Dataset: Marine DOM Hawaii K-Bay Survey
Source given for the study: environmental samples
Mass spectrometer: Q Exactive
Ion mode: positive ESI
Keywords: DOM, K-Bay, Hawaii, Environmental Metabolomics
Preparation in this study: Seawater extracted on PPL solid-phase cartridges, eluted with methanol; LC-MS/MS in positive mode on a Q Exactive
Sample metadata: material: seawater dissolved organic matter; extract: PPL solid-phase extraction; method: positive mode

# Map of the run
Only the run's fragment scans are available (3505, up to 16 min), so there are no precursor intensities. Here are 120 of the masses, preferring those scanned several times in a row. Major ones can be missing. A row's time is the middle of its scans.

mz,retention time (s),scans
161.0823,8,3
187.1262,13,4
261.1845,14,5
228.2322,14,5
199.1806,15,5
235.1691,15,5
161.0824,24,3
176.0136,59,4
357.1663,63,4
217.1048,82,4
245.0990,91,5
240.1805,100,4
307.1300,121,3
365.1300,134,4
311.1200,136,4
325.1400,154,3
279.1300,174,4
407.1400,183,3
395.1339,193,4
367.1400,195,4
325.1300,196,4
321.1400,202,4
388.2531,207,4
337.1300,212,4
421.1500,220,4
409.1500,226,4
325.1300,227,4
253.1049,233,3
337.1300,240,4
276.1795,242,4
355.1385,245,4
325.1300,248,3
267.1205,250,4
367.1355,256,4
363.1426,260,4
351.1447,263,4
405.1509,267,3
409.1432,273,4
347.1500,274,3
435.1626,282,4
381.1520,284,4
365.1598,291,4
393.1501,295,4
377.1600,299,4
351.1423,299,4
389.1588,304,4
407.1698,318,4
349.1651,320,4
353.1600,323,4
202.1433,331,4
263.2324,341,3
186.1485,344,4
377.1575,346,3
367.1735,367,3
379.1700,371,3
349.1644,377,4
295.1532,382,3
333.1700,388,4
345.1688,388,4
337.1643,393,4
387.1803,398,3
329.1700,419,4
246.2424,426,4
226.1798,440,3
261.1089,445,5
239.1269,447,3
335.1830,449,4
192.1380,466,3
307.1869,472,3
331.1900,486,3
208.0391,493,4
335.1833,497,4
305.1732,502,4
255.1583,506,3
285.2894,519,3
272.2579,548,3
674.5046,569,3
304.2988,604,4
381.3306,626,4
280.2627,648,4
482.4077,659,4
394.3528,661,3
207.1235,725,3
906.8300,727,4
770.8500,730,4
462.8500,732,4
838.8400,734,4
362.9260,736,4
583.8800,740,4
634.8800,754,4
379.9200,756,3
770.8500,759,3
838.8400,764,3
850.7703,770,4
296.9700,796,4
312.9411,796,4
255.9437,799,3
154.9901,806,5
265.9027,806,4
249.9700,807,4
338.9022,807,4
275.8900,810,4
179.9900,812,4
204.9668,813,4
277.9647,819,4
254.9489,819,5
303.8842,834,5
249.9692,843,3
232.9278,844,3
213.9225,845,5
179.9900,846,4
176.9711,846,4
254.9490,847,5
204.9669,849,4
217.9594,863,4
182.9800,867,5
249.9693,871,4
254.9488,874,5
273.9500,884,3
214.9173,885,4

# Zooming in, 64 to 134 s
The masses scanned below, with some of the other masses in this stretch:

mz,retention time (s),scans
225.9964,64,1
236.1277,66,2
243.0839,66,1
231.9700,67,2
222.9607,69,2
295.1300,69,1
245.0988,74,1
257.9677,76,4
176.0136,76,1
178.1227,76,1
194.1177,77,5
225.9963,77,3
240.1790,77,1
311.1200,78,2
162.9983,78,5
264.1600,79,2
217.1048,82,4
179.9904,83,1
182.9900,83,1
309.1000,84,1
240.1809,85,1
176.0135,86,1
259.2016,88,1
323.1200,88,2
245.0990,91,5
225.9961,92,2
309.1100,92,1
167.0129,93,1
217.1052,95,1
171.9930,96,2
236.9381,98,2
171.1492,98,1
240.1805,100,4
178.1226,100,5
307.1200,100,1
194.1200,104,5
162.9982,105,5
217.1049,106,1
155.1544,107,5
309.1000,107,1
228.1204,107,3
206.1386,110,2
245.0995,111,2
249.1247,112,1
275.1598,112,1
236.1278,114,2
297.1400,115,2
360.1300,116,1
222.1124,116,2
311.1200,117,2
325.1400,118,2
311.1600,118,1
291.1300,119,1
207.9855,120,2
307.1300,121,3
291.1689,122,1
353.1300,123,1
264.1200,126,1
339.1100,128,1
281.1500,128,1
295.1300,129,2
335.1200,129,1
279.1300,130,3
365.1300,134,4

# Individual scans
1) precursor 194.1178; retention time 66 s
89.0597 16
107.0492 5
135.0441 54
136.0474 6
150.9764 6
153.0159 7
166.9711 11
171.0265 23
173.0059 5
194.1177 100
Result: Ion formula C11H16NO2+; adduct and structure open. A better scan would help confirm this.
Annotated peaks:
194.1177 C11H16NO2+ precursor
135.0441 C8H7O2+ loss of C3H9N
107.0492 C7H7O+ loss of C4H9NO

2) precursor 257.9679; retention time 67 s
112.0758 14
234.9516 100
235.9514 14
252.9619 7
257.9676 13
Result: Likely inorganic or metal-containing ion.

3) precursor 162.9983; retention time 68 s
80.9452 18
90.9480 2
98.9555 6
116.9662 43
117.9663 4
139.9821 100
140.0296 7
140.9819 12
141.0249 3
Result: Likely inorganic or metal-containing ion.

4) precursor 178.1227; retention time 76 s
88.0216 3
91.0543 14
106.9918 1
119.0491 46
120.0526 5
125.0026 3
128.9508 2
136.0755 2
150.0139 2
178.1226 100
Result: Ion formula C11H16NO+; adduct and structure open.
Annotated peaks:
178.1226 C11H16NO+ precursor
119.0491 C8H7O+ loss of C3H9N
91.0543 C7H7+ loss of C4H9NO

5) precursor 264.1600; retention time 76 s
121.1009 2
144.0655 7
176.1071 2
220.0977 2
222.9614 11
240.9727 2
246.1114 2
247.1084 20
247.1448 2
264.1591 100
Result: Best ion formula, uncertain: C15H22NO3+. This spectrum alone may not be enough to confirm it.

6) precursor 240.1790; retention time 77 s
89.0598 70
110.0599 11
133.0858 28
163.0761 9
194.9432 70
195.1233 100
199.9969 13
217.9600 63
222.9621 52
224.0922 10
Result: Best ion formula, uncertain: C10H26NO5+.

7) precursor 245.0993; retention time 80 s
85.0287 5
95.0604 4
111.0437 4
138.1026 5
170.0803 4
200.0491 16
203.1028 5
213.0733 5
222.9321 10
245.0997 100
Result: Best ion formula, uncertain: C9H18NaO6+. A better scan would help confirm this.

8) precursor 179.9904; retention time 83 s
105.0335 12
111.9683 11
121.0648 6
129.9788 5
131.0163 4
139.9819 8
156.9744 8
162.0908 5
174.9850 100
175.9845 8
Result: Likely inorganic or metal-containing ion.

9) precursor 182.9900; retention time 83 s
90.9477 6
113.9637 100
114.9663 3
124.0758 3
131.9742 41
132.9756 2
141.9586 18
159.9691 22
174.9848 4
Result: Likely inorganic or metal-containing ion.

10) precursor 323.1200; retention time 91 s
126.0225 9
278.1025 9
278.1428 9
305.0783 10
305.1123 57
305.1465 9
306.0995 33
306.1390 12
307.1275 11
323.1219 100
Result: Formula: undetermined. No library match.

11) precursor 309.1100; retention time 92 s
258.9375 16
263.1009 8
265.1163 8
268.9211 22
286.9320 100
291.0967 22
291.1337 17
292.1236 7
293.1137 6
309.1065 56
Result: Best ion formula, uncertain: C14H17N2O6+. A better scan would help confirm this. Much of the strong signal is not assigned to this ion.

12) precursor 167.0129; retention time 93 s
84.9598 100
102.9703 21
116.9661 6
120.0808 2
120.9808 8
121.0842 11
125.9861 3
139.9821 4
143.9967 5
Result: Likely inorganic or metal-containing ion.

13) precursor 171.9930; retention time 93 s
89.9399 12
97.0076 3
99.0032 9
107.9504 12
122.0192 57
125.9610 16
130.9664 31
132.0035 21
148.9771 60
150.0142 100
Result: Likely iron adduct ion: FeC4H8N2O2+.

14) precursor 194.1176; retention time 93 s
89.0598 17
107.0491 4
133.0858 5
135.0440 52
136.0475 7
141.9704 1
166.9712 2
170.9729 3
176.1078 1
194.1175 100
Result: Ion formula C11H16NO2+; adduct and structure open.
Annotated peaks:
194.1175 C11H16NO2+ precursor
135.0440 C8H7O2+ loss of C3H9N
107.0491 C7H7O+ loss of C4H9NO

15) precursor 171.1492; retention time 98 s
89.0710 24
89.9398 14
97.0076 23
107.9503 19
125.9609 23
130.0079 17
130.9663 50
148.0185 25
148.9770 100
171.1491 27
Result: Best ion formula, uncertain: C9H19N2O+. Much of the strong signal is not assigned to this ion.

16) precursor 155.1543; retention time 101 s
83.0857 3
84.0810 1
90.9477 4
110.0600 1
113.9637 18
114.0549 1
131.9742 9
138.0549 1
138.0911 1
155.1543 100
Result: Low-mass fragments fit 84.0810 C5H10N+, 83.0857 C6H11+. Formula: undetermined. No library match.

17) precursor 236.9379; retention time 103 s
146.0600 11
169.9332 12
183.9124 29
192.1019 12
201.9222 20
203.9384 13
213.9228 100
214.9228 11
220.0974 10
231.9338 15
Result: Likely inorganic or metal-containing ion.

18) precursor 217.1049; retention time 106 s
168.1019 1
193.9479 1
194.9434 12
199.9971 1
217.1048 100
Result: Likely inorganic or metal-containing ion. A better scan would help confirm this.

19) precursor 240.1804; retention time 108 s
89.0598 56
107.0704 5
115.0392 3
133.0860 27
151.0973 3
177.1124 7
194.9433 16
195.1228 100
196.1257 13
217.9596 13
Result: Ion C10H26NO5+, likely [M+NH4]+ of C10H22O5; structure open. Likely class: Organooxygen compounds.
Candidates for C10H22O5 [M+NH4]+, with the chance of each:
3,6,9,12-Tetraoxatetradecan-1-ol, CCOCCOCCOCCOCCO, p=0.48
not listed, p=0.52
Annotated peaks:
195.1228 C8H19O5+ loss of C2H7N
177.1124 C8H17O4+
107.0704 C4H11O3+
89.0598 C4H9O2+

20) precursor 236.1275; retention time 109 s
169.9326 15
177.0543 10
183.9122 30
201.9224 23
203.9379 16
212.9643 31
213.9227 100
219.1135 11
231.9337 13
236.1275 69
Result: Best ion formula, uncertain: C13H18NO3+. This spectrum alone may not be enough to confirm it. Much of the strong signal is not assigned to this ion.

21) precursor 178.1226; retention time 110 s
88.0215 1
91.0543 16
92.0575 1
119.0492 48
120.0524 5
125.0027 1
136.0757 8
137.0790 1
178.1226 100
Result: Ion formula C11H16NO+; adduct and structure open.
Candidates for C11H16NO [M]+, with the chance of each:
trimethyl(phenacyl)azanium, C[N+](C)(C)CC(=O)c1ccccc1, p=0.15
[(E)-2-(4-hydroxyphenyl)ethenyl]-trimethylazanium, C[N+](C)(C)C=Cc1ccc(O)cc1, p=0.05
trimethyl-(4-methylbenzoyl)azanium, Cc1ccc(C(=O)[N+](C)(C)C)cc1, p=0.03
not listed, p=0.77
Annotated peaks:
178.1226 C11H16NO+ precursor
136.0757 C8H10NO+ loss of C3H6
119.0492 C8H7O+ loss of C3H9N
91.0543 C7H7+ loss of C4H9NO

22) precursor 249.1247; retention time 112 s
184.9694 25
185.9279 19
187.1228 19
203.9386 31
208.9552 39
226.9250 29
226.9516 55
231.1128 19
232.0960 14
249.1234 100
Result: Best ion formula, uncertain: C13H17N2O3+. A better scan would help confirm this. Much of the strong signal is not assigned to this ion.

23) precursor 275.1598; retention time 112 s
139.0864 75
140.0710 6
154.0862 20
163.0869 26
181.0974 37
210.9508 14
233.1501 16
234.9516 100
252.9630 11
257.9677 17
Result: Ion formula C12H23N2O5+; adduct and structure open. A better scan would help confirm this.
Annotated peaks:
233.1501 C10H21N2O4+ loss of C2H2O
181.0974 C9H13N2O2+
163.0869 C9H11N2O+
154.0862 C8H12NO2+
140.0710 C7H10NO2+
139.0864 C7H11N2O+

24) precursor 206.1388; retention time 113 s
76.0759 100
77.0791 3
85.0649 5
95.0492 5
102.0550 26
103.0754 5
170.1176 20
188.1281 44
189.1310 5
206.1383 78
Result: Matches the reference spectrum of Dexpanthenol. Formula C9H19NO4, ion [M+H]+, structure CC(C)(CO)C(O)C(=O)NCCCO.
Annotated peaks:
206.1383 C9H20NO4+ precursor
188.1281 C9H18NO3+ loss of H2O
170.1176 C9H16NO2+ loss of 2 H2O
103.0754 C5H11O2+ (piece *C(O)C(C)(C)CO)
102.0550 C4H8NO2+ (piece *C(=O)NCCCO)
95.0492 C6H7O+
85.0649 C5H9O+
76.0759 C3H10NO+

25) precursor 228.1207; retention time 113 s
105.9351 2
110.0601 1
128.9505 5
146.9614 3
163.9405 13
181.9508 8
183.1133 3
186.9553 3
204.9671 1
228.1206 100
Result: Appears at about the same time as scan 24, and the two masses fit one molecule, C9H19NO4, as [M+H]+ there and [M+Na]+ here. Without that clue: Likely inorganic or metal-containing ion. A better scan would help confirm this.

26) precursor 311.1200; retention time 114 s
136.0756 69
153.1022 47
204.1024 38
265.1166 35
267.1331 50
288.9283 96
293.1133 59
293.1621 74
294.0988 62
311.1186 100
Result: Formula: undetermined. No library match.

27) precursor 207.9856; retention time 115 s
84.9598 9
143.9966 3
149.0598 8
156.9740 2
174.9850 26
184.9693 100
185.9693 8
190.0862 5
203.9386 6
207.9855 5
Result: Likely inorganic or metal-containing ion.

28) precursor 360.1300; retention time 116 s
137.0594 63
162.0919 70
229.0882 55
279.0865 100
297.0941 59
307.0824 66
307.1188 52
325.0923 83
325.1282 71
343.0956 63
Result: Best ion formula, uncertain: C15H22NO9+. A better scan would help confirm this.
Annotated peaks:
325.0923 C15H17O8+ loss of H2O + NH3
307.0824 C15H15O7+ loss of 2 H2O + NH3
279.0865 C14H15O6+
162.0919 C10H12NO+
137.0594 C8H9O2+

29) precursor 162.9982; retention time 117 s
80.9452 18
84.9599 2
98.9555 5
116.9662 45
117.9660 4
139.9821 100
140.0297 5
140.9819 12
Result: Likely inorganic or metal-containing ion.

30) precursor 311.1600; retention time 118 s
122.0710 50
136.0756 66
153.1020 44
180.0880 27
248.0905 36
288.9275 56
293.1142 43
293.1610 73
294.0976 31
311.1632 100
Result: Formula: undetermined. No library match.

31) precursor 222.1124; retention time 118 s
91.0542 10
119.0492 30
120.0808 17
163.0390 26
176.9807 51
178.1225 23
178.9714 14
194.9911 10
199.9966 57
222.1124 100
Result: Ion formula C12H16NO3+; adduct and structure open. A better scan would help confirm this.

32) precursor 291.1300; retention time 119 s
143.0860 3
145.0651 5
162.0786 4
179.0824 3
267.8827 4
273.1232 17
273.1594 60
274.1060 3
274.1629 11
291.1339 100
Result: Formula: undetermined. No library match.

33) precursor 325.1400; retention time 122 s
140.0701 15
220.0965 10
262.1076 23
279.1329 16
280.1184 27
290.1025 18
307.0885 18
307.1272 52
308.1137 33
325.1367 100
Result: Precursor loses NH3 to 308.1137, H2O + NH3 to 290.1025, CH3NO to 280.1184. Tentative formulas, best first: C15H21N2O6+ 0.66. The first would be C15H20N2O6 as [M+H]+. If C15H21N2O6+: fragments: 308.1137 C15H18NO6+, 307.1272 C15H19N2O5+, 290.1025 C15H16NO5+, 280.1184 C14H18NO5+, 279.1329 C14H19N2O4+, 262.1076 C14H16NO4+, 220.0965 C12H14NO3+, 140.0701 C7H10NO2+. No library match.

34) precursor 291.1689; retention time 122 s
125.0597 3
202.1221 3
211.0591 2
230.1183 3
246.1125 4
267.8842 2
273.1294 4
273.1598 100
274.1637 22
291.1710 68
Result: [M+H]+ of C16H22N2O3; a weak lead is Procaterol, CCC(NC(C)C)C(O)c1ccc(O)c2nc(O)ccc12 or something close to it.
Candidates for C16H22N2O3 [M+H]+, with the chance of each:
Procaterol, CCC(NC(C)C)C(O)c1ccc(O)c2nc(O)ccc12, p=0.37
CC1CC23NC4CCN2C(=O)CCC32C(CC(=O)C42)C1O (in silico), p=0.03
not listed, p=0.60
Annotated peaks:
291.1710 C16H23N2O3+ precursor
273.1598 C16H21N2O2+ loss of H2O

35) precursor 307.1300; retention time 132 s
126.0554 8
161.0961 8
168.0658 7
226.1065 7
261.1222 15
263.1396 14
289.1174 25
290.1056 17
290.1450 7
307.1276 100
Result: Best ion formula, uncertain: C15H19N2O5+. A better scan would help confirm this.
Annotated peaks:
307.1276 C15H19N2O5+ precursor
289.1174 C15H17N2O4+ loss of H2O
263.1396 C14H19N2O3+ loss of CO2
261.1222 C14H17N2O3+ loss of CH2O2
226.1065 C11H16NO4+ loss of C4H3NO
168.0658 C8H10NO3+
161.0961 C11H13O+
126.0554 C6H8NO2+

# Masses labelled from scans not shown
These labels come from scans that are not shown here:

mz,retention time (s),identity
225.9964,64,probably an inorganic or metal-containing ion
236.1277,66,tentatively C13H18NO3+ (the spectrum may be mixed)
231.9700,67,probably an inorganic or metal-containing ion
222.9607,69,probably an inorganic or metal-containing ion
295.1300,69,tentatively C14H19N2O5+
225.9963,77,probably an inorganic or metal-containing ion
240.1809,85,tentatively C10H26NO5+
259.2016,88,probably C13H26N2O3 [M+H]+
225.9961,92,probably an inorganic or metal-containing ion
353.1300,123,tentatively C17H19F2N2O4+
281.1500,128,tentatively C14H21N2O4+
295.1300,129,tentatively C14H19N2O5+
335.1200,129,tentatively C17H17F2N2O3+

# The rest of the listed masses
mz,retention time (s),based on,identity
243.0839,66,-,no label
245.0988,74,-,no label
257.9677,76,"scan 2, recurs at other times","probably an inorganic or metal-containing ion (perhaps background, or a peak's tail)"
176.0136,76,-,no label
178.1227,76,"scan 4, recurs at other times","C11H16NO+ (perhaps background, or a peak's tail)"
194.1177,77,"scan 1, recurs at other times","probably C11H16NO2+ (perhaps background, or a peak's tail)"
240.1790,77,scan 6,tentatively C10H26NO5+
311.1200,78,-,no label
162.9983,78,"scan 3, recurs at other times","probably an inorganic or metal-containing ion (perhaps background, or a peak's tail)"
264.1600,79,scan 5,tentatively C15H22NO3+
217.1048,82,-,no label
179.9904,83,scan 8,probably an inorganic or metal-containing ion
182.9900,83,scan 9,probably an inorganic or metal-containing ion
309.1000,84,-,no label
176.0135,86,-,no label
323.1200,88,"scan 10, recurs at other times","no label (perhaps background, or a peak's tail)"
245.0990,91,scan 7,tentatively C9H18NaO6+
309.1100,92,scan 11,tentatively C14H17N2O6+ (the spectrum may be mixed)
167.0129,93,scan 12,probably an inorganic or metal-containing ion
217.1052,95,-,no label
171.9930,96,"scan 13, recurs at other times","probably an iron adduct ion (perhaps background, or a peak's tail)"
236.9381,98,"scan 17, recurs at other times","probably an inorganic or metal-containing ion (perhaps background, or a peak's tail)"
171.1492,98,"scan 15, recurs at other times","tentatively C9H19N2O+ (the spectrum may be mixed) (perhaps background, or a peak's tail)"
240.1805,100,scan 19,probably C10H22O5 [M+NH4]+
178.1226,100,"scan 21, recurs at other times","C11H16NO+ (perhaps background, or a peak's tail)"
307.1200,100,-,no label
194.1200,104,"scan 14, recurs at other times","C11H16NO2+ (perhaps background, or a peak's tail)"
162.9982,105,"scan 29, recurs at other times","probably an inorganic or metal-containing ion (perhaps background, or a peak's tail)"
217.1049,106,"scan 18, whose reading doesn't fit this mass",no label
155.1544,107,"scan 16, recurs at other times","no label (perhaps background, or a peak's tail)"
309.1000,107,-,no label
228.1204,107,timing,probably [M+Na]+ of the molecule that gives 206.1386 (putatively Dexpanthenol)
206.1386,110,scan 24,"putatively Dexpanthenol, C9H19NO4 [M+H]+"
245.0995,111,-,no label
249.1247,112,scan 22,tentatively C13H17N2O3+ (the spectrum may be mixed)
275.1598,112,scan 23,probably C12H23N2O5+
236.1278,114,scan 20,tentatively C13H18NO3+ (the spectrum may be mixed)
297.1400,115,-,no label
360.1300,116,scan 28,tentatively C15H22NO9+
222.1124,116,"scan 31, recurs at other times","probably C12H16NO3+ (perhaps background, or a peak's tail)"
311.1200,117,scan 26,no label
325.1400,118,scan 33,no label
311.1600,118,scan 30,no label
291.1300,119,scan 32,no label
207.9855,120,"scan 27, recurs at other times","probably an inorganic or metal-containing ion (perhaps background, or a peak's tail)"
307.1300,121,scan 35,tentatively C15H19N2O5+
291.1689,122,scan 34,"tentatively Procaterol or an isomer, C16H22N2O3 [M+H]+"
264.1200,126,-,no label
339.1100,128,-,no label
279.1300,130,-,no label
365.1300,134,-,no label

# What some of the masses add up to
- At 110 s, 2 masses probably come from one molecule, putatively Dexpanthenol (C9H19NO4): 206.1386 [M+H]+ and 228.1204 [M+Na]+.